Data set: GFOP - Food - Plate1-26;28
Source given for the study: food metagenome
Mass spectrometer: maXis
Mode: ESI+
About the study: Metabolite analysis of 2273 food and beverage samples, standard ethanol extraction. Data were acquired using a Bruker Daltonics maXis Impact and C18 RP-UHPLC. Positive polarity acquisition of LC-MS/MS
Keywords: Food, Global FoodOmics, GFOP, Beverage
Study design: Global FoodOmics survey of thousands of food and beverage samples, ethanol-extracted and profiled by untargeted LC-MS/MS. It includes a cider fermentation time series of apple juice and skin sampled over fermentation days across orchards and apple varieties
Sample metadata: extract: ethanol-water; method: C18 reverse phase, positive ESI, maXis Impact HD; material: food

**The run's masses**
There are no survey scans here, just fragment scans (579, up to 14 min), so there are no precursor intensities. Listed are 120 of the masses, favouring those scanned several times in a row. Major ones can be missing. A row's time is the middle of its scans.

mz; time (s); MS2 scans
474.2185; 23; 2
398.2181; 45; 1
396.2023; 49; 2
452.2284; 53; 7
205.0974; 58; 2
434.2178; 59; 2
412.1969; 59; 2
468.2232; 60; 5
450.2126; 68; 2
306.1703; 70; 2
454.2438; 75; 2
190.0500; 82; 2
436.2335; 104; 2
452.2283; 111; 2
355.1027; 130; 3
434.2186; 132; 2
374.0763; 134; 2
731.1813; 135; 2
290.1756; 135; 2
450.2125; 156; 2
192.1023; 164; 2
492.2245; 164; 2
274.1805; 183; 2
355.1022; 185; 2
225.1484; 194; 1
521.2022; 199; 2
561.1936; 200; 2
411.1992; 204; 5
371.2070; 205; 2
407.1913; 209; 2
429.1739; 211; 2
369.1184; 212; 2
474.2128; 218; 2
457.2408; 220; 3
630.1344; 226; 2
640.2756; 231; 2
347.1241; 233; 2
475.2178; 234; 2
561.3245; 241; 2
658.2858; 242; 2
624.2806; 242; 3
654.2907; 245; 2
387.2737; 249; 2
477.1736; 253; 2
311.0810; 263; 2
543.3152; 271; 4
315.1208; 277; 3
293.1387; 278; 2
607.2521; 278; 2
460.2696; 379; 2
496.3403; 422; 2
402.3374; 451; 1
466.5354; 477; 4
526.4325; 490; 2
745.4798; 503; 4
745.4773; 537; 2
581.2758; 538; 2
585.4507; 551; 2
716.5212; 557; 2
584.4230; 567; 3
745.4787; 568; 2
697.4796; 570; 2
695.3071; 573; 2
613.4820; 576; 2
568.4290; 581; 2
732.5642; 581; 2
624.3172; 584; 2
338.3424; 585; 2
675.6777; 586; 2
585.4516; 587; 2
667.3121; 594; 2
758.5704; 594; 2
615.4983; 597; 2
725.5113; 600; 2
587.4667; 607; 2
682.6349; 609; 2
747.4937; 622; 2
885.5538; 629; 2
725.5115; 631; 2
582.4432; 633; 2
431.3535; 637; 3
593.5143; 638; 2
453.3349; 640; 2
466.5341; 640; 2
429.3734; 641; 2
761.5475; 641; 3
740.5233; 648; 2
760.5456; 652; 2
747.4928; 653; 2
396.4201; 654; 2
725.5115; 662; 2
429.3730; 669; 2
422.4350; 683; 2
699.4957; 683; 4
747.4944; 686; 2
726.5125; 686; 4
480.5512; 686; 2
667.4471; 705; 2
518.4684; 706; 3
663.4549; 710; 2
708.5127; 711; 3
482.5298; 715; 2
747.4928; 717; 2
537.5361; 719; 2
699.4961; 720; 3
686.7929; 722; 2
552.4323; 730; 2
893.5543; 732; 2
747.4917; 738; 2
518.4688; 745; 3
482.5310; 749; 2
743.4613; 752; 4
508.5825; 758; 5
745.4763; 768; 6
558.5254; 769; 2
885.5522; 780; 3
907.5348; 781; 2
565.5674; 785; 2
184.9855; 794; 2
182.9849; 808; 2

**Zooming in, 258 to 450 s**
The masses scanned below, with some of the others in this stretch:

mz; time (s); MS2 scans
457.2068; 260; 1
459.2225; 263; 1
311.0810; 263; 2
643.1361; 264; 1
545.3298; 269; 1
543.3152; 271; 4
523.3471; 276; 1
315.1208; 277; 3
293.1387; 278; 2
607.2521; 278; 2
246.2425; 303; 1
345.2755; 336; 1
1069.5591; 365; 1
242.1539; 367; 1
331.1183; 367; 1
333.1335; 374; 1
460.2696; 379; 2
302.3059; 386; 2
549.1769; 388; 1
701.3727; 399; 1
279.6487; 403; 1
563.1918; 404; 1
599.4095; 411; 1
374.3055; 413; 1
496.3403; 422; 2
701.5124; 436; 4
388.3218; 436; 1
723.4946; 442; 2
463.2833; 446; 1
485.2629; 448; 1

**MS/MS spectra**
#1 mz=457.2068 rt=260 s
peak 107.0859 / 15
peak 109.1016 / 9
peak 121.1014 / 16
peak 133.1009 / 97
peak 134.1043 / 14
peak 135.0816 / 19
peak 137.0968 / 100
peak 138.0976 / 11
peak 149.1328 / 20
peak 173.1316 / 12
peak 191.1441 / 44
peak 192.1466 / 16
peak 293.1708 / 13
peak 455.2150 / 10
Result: C22H33O10+; most likely C22H32O10 as [M+H]+. No structure assigned. A better scan would help confirm this.
Ranked candidates for C22H32O10 [M+H]+:
CC1=CC(=O)CC(C)(C)C1C=CC(C)OC1OC(COC(=O)CC(=O)O)C(O)C(O)C1O (in silico) 11%
other 89%
Fragment ions:
107.0859 C8H11+
109.1016 C8H13+
121.1014 C9H13+
133.1009 C10H13+
137.0968 C9H13O+
149.1328 C11H17+
173.1316 C13H17+

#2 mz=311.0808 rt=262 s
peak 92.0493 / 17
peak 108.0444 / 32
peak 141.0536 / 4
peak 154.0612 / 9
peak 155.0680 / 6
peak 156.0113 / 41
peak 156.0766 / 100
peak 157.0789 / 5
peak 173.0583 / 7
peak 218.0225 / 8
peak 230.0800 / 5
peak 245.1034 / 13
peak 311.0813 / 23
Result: [M+H]+ of C12H14N4O4S, probably Sulfadimethoxine, COc1cc(NS(=O)(=O)c2ccc(N)cc2)nc(OC)n1. Likely class: Benzene and substituted derivatives.
Ranked candidates for C12H14N4O4S [M+H]+:
Sulfadimethoxine, COc1cc(NS(=O)(=O)c2ccc(N)cc2)nc(OC)n1 79%
sulphamoprine, COc1cc(OC)nc(NS(=O)(=O)c2ccc(N)cc2)n1 9%
Sulfadoxine, COc1ncnc(NS(=O)(=O)c2ccc(N)cc2)c1OC 5%
other 7%
Fragment ions:
92.0493 C6H6N+
108.0444 C6H6NO+
154.0612 C6H8N3O2+ (C6H7NO2S lost)
156.0113 C6H6NO2S+ (C6H9N3O2 lost)
156.0766 C6H10N3O2+ (C6H5NO2S lost)
218.0225 C6H8N3O4S+ (C6H7N lost)
245.1034 C12H13N4O2+ (H2O2S lost)
311.0813 C12H15N4O4S+ (precursor)

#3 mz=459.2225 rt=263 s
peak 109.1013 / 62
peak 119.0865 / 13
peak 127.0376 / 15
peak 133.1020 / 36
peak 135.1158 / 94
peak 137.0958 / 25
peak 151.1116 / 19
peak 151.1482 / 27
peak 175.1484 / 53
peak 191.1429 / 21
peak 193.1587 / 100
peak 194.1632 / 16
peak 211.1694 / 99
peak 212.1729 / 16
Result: Tentatively CC1=CC(=O)CC(C)(C)C1CCC(C)OC1OC(COC(=O)CC(=O)O)C(O)C(O)C1O or a related isomer (C22H34O10, [M+H]+). Likely class: Fatty Acyls.
Fragment ions:
109.1013 C8H13+
133.1020 C10H13+
135.1158 C10H15+
137.0958 C9H13O+
151.1116 C10H15O+
151.1482 C11H19+
175.1484 C13H19+
191.1429 C13H19O+
193.1587 C13H21O+
211.1694 C13H23O2+

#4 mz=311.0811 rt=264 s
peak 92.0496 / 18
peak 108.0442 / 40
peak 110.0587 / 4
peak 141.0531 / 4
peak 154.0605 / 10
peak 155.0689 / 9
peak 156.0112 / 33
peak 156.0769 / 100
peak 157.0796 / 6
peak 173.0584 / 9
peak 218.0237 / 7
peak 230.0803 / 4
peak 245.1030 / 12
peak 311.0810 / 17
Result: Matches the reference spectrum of Sulfadimethoxine. Formula C12H14N4O4S, ion [M+H]+, structure COc1cc(NS(=O)(=O)c2ccc(N)cc2)nc(OC)n1. Alternative with the same formula: Sulfadoxine (COc1ncnc(NS(=O)(=O)c2ccc(N)cc2)c1OC). Belongs to Benzene and substituted derivatives.
Fragment ions:
92.0496 C6H6N+
108.0442 C6H6NO+
154.0605 C6H8N3O2+ (C6H7NO2S lost)
156.0112 C6H6NO2S+ (C6H9N3O2 lost)
156.0769 C6H10N3O2+ (C6H5NO2S lost)
218.0237 C6H8N3O4S+ (C6H7N lost)
245.1030 C12H13N4O2+ (H2O2S lost)
311.0810 C12H15N4O4S+ (precursor)

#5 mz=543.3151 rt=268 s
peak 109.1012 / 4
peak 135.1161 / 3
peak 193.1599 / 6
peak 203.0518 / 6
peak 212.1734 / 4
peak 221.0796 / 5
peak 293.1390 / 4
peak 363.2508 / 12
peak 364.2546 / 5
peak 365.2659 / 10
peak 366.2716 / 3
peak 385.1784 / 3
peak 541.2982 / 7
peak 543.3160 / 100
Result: Mass differences fit C6H12O6 to 363.2508. Low-mass fragments fit 135.1161 C10H15+, 109.1012 C8H13+.

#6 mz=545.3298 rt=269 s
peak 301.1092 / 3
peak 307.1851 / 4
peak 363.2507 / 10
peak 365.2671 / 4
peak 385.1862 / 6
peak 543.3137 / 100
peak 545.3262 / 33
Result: Not annotated.

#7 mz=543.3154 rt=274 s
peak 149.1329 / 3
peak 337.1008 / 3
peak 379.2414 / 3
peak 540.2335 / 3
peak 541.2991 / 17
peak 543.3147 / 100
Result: Low-mass fragments fit 149.1329 C11H17+. Formula candidates: C32H47O5S+ 0.27.

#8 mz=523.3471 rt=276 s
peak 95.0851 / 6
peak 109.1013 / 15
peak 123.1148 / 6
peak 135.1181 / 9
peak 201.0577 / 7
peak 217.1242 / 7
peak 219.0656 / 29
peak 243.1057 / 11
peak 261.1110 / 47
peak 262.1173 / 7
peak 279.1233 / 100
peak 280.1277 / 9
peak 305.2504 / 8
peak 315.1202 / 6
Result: Low-mass fragments fit 109.1013 C8H13+, 95.0851 C7H11+.

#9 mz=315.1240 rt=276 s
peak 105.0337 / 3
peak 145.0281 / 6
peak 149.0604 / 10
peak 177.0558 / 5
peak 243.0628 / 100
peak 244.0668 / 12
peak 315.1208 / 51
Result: Tentative composition C18H19O5+. A better scan would help confirm this. Much of the strong signal is not assigned to this ion.

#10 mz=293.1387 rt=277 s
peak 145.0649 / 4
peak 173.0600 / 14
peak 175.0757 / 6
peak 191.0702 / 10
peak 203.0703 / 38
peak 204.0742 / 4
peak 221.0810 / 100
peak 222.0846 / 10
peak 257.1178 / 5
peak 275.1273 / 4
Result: The ion is C16H21O5+. Likely class: Benzopyrans.
Ranked candidates for C16H20O5 [M+H]+:
Coriandrone B, COc1cc2c(c3c1CC(O)C(C)(C)O3)C(=O)OC(C)C2 15%
C=C(C)C(O)Cc1c(OC)cc2c(c1O)C(=O)OC(C)C2 7%
COc1cc2c(c(O)c1CC1OC1(C)C)C(=O)OC(C)C2 (in silico) 5%
Coriandrone A, COc1cc2c(c3c1CC(C(C)(C)O)O3)C(=O)OC(C)C2 5%
other 68%
Fragment ions:
173.0600 C11H9O2+ (C5H12O3 lost)
175.0757 C11H11O2+ (C5H10O3 lost)
191.0702 C11H11O3+ (C5H10O2 lost)
203.0703 C12H11O3+ (C4H10O2 lost)
221.0810 C12H13O4+ (C4H8O lost)
257.1178 C16H17O3+ (2 H2O lost)
275.1273 C16H19O4+ (H2O lost)

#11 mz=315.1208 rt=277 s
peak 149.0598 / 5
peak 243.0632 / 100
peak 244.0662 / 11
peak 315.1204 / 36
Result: The ion is C16H20NaO5+. Likely class: Benzopyrans. This ion alone may not settle the call.
Fragment ions:
149.0598 C9H9O2+ (C7H11NaO3 lost)
243.0632 C12H12NaO4+ (C4H8O lost)
315.1204 C16H20NaO5+ (precursor)

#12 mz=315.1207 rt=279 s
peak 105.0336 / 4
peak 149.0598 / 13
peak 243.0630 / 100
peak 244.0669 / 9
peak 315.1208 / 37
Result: The ion is C16H20NaO5+. Likely class: Benzopyrans. This ion alone may not settle the call.
Fragment ions:
149.0598 C9H9O2+ (C7H11NaO3 lost)
243.0630 C12H12NaO4+ (C4H8O lost)
315.1208 C16H20NaO5+ (precursor)

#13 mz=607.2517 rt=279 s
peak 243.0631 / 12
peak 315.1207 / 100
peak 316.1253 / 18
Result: The ion is C32H40NaO10+. Likely class: Benzopyrans. This ion alone may not settle the call.
Fragment ions:
243.0631 C12H12NaO4+
315.1207 C16H20NaO5+

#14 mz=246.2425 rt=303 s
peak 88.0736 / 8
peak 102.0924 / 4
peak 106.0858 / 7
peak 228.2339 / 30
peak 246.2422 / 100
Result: The ion is C14H32NO2+. A better scan would help confirm this.

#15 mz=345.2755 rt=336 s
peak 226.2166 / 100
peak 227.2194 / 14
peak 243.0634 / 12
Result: Tentatively CCCCCCCCCCCC(=O)NCCN(CCO)CC(=O)O or a related isomer (C18H36N2O4, [M+H]+).
Fragment ions:
226.2166 C14H28NO+ (C4H9NO3 lost)

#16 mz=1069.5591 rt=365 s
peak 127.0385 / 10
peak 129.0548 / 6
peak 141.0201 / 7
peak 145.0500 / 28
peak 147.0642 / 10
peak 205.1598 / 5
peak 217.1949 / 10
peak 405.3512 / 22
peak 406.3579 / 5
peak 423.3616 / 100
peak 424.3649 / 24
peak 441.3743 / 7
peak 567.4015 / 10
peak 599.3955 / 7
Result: [M+H]+ of C54H84O21; probably Soyasaponin bg, CC1=C(O)C(=O)CC(OC2CC(C)(C)CC3C4=CCC5C6(C)CCC(OC7OC(C(=O)O)C(O)C(O)C7OC7OC(CO)C(O)C(O)C7OC7OC(C)C(O)C(O)C7O)C(C)(CO)C6CCC5(C)C4(C)CCC23C)O1 or a near isomer.
Fragment ions:
127.0385 C6H7O3+
129.0548 C6H9O3+
145.0500 C6H9O4+
147.0642 C6H11O4+
217.1949 C16H25+
405.3512 C30H45+
423.3616 C30H47O+
441.3743 C30H49O2+
599.3955 C36H55O7+

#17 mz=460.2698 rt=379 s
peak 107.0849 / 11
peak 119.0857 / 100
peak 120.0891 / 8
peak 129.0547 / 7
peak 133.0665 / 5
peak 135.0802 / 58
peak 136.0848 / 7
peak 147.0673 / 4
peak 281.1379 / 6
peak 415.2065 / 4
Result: Tentative composition C26H38NO6+. A better scan would help confirm this.
Fragment ions:
107.0849 C8H11+
119.0857 C9H11+
129.0547 C6H9O3+
135.0802 C9H11O+
281.1379 C15H21O5+ (C11H17NO lost)

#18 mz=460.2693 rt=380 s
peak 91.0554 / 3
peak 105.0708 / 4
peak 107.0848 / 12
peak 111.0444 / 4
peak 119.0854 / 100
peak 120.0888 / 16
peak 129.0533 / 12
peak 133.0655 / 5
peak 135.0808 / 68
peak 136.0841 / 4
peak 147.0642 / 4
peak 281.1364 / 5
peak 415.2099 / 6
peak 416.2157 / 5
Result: Tentative composition C26H38NO6+. A better scan would help confirm this.
Fragment ions:
107.0848 C8H11+
111.0444 C6H7O2+
119.0854 C9H11+
133.0655 C9H9O+
135.0808 C9H11O+
147.0642 C6H11O4+
415.2099 C24H31O6+ (C2H7N lost)

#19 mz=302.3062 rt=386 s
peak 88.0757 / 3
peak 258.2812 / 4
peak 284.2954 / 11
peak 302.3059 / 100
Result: The ion is C18H40NO2+.
Fragment ions:
88.0757 C4H10NO+
284.2954 C18H38NO+ (H2O lost)
302.3059 C18H40NO2+ (precursor)

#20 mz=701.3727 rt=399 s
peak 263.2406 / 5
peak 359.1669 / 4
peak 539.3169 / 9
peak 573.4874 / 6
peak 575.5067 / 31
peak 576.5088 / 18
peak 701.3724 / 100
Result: Tentative composition C33H58NaO14+. A better scan would help confirm this.

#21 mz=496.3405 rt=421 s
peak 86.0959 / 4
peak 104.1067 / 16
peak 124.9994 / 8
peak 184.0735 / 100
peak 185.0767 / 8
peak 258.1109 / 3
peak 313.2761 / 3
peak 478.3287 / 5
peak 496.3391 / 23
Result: LPC 16:0, C24H50NO7P, [M+H]+; lysophosphatidylcholine by its class-specific fragments.
Fragment ions:
104.1067 C5H14NO+
124.9994 C2H6O4P+
184.0735 C5H15NO4P+
478.3287 C24H49NO6P+ (H2O lost)
496.3391 C24H51NO7P+ (precursor)

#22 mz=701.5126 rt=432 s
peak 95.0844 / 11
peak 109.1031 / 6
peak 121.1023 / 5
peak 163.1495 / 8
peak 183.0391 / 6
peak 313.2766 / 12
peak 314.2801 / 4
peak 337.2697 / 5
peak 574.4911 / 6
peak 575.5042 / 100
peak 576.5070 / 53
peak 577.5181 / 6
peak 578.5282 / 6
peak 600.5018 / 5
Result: Tentative composition C39H74O8P+. This ion alone may not settle the call.
Fragment ions:
575.5042 C37H67O4+ (C2H7O4P lost)
577.5181 C37H69O4+ (C2H5O4P lost)

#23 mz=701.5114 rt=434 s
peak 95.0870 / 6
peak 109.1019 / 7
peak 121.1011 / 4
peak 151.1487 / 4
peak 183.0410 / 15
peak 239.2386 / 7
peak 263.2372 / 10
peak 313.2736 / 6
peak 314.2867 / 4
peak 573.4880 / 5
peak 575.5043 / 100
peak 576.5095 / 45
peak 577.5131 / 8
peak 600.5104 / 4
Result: Tentatively 1-palmitoyl-2-linoleoyl-glycero-3-phosphoethanol, CCCCCC=CCC=CCCCCCCCC(=O)OC(COC(=O)CCCCCCCCCCCCCCC)COP(=O)(O)OCC or a related isomer (C39H73O8P, [M+H]+). Likely class: Glycerophospholipids.
Fragment ions:
109.1019 C8H13+
183.0410 C5H12O5P+
263.2372 C18H31O+
313.2736 C19H37O3+
573.4880 C37H65O4+
575.5043 C37H67O4+ (C2H7O4P lost)

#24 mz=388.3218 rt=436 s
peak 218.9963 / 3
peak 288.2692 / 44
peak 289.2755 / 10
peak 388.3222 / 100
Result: C25H42NO2+; most likely C25H41NO2 as [M+H]+. No structure assigned.
Fragment ions:
288.2692 C20H34N+ (C5H8O2 lost)
388.3222 C25H42NO2+ (precursor)

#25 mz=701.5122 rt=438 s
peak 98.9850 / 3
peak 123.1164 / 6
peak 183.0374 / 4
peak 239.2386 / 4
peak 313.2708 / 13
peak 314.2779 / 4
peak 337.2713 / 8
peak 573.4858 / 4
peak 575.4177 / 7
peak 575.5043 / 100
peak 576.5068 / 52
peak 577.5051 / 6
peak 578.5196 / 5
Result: The ion is C39H74O8P+. This ion alone may not settle the call.
Fragment ions:
123.1164 C9H15+
573.4858 C37H65O4+
575.5043 C37H67O4+ (C2H7O4P lost)

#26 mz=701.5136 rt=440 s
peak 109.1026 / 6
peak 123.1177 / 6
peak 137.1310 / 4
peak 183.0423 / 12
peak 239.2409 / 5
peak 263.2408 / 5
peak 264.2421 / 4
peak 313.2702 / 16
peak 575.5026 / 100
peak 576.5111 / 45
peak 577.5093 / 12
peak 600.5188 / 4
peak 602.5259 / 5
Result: Tentatively 1-palmitoyl-2-linoleoyl-glycero-3-phosphoethanol, CCCCCC=CCC=CCCCCCCCC(=O)OC(COC(=O)CCCCCCCCCCCCCCC)COP(=O)(O)OCC or a related isomer (C39H73O8P, [M+H]+). Likely class: Glycerophospholipids.
Fragment ions:
123.1177 C9H15+
183.0423 C5H12O5P+
575.5026 C37H67O4+ (C2H7O4P lost)
576.5111 C37H68O4+•

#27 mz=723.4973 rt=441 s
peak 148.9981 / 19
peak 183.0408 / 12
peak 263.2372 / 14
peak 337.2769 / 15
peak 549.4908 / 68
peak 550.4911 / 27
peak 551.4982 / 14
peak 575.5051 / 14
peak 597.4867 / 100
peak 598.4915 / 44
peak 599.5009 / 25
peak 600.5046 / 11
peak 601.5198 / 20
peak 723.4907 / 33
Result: Tentative composition C39H73NaO8P+.
Ranked candidates for C39H73O8P [M+Na]+:
1-palmitoyl-2-linoleoyl-glycero-3-phosphoethanol, CCCCCC=CCC=CCCCCCCCC(=O)OC(COC(=O)CCCCCCCCCCCCCCC)COP(=O)(O)OCC 29%
CCCCCC=CCC=CCCCCCCCC(=O)OCC(COP(=O)(O)OCC)OC(=O)CCCCCCCCCCCCCCC 10%
CCCCCC=CCC=CCCCCCCCC(=O)OC(COC(=O)C(C)CCCCCCCCCCCCC)COP(=O)(O)OCC 8%
other 53%
Fragment ions:
148.9981 C2H7NaO4P+
263.2372 C18H31O+
575.5051 C37H67O4+ (C2H6NaO4P lost)
599.5009 C37H68NaO4+ (C2H5O4P lost)
723.4907 C39H73NaO8P+ (precursor)

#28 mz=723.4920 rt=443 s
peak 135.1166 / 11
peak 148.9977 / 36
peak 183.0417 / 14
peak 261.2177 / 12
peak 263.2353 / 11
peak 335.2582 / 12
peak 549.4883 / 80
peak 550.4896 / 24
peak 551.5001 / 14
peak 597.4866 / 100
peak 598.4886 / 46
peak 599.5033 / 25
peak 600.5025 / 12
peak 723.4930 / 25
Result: Tentative composition C39H73NaO8P+.
Ranked candidates for C39H73O8P [M+Na]+:
1-palmitoyl-2-linoleoyl-glycero-3-phosphoethanol, CCCCCC=CCC=CCCCCCCCC(=O)OC(COC(=O)CCCCCCCCCCCCCCC)COP(=O)(O)OCC 29%
CCCCCC=CCC=CCCCCCCCC(=O)OCC(COP(=O)(O)OCC)OC(=O)CCCCCCCCCCCCCCC 10%
CCCCCC=CCC=CCCCCCCCC(=O)OC(COC(=O)C(C)CCCCCCCCCCCCC)COP(=O)(O)OCC 8%
other 53%
Fragment ions:
135.1166 C10H15+
148.9977 C2H7NaO4P+
261.2177 C16H30NaO+
263.2353 C16H32NaO+
335.2582 C21H35O3+
549.4883 C35H65O4+ (C4H8NaO4P lost)
551.5001 C33H68NaO4+ (C6H5O4P lost)
599.5033 C37H68NaO4+ (C2H5O4P lost)
723.4930 C39H73NaO8P+ (precursor)

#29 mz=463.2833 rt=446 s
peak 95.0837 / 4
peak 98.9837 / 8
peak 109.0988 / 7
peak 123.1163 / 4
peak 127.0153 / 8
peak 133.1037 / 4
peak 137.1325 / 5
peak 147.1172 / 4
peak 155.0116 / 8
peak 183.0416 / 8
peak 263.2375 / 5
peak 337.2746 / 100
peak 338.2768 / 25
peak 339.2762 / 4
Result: Tentatively CCCCCC=CCC=CCCCCCCCC(=O)OCC(O)COP(=O)(O)OCC or a related isomer (C23H43O7P, [M+H]+). Likely class: Glycerophospholipids.
Ranked candidates for C23H43O7P [M+H]+:
CCCCCC=CCC=CCCCCCCCC(=O)OCC(O)COP(=O)(O)OCC 41%
CCCCCC=CCC=CCCCCCCCC(=O)OC(CO)COP(=O)(O)OCC (in silico) 5%
other 54%
Fragment ions:
98.9837 H4O4P+
127.0153 C2H8O4P+
137.1325 C10H17+
183.0416 C5H12O5P+
263.2375 C18H31O+
337.2746 C21H37O3+ (C2H7O4P lost)

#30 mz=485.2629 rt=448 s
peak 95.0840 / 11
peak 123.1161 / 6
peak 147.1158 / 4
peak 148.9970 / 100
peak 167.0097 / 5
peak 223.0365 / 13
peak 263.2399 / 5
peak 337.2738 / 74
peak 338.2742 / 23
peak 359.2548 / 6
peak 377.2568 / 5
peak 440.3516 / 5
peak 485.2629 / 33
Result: Tentatively CCCCCC=CCC=CCCCCCCCC(=O)OCC(O)COP(=O)(O)OCC or a related isomer (C23H43O7P, [M+Na]+). Likely class: Glycerophospholipids.
Ranked candidates for C23H43O7P [M+Na]+:
CCCCCC=CCC=CCCCCCCCC(=O)OCC(O)COP(=O)(O)OCC 35%
CCCCCC=CCC=CCCCCCCCC(=O)OCC(O)COP(=O)(OC)OC (in silico) 7%
other 58%
Fragment ions:
123.1161 C9H15+
147.1158 C11H15+
148.9970 C2H7NaO4P+
337.2738 C21H37O3+ (C2H6NaO4P lost)
359.2548 C21H36NaO3+ (C2H7O4P lost)
485.2629 C23H43NaO7P+ (precursor)

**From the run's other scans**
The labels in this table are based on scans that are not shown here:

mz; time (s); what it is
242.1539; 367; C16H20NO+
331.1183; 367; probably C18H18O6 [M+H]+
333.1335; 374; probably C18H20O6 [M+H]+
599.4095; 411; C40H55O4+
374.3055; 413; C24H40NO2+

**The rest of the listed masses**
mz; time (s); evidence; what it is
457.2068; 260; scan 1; probably C22H32O10 [M+H]+
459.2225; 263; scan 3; tentatively CC1=CC(=O)CC(C)(C)C1CCC(C)OC1OC(COC(=O)CC(=O)O)C(O)C(O)C1O or an isomer, C22H34O10 [M+H]+
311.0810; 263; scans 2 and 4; likely Sulfadimethoxine, C12H14N4O4S [M+H]+, often an added standard
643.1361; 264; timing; probably [2M+Na]+ of the molecule that gives 311.0810 (likely Sulfadimethoxine), often an added standard
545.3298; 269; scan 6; unlabelled
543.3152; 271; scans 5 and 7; unlabelled
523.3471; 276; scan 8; unlabelled
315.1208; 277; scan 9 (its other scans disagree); tentatively C18H19O5+ (the spectrum may be mixed)
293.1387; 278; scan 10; C16H21O5+
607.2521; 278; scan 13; probably C32H40NaO10+
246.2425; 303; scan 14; probably C14H32NO2+
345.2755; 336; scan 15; tentatively CCCCCCCCCCCC(=O)NCCN(CCO)CC(=O)O or an isomer, C18H36N2O4 [M+H]+, usually a lab contaminant
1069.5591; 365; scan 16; likely Soyasaponin bg or an isomer, C54H84O21 [M+H]+
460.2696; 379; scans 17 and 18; tentatively C26H38NO6+
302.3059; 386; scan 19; C18H40NO2+
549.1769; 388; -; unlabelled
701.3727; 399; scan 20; tentatively C33H58NaO14+
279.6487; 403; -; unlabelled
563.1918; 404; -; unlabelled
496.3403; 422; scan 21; LPC 16:0, C24H50NO7P [M+H]+
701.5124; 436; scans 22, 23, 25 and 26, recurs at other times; tentatively 1-palmitoyl-2-linoleoyl-glycero-3-phosphoethanol or an isomer, C39H73O8P [M+H]+ (perhaps background, or a peak's tail)
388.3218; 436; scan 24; probably C25H41NO2 [M+H]+
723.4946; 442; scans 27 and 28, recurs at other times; tentatively C39H73NaO8P+ (perhaps background, or a peak's tail)
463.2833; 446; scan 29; tentatively CCCCCC=CCC=CCCCCCCCC(=O)OCC(O)COP(=O)(O)OCC or an isomer, C23H43O7P [M+H]+
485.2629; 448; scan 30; tentatively CCCCCC=CCC=CCCCCCCCC(=O)OCC(O)COP(=O)(O)OCC or an isomer, C23H43O7P [M+Na]+

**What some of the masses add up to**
- At 263 s, 2 masses probably come from one molecule, likely Sulfadimethoxine (C12H14N4O4S), often an added standard: 311.0810 [M+H]+ and 643.1361 [2M+Na]+.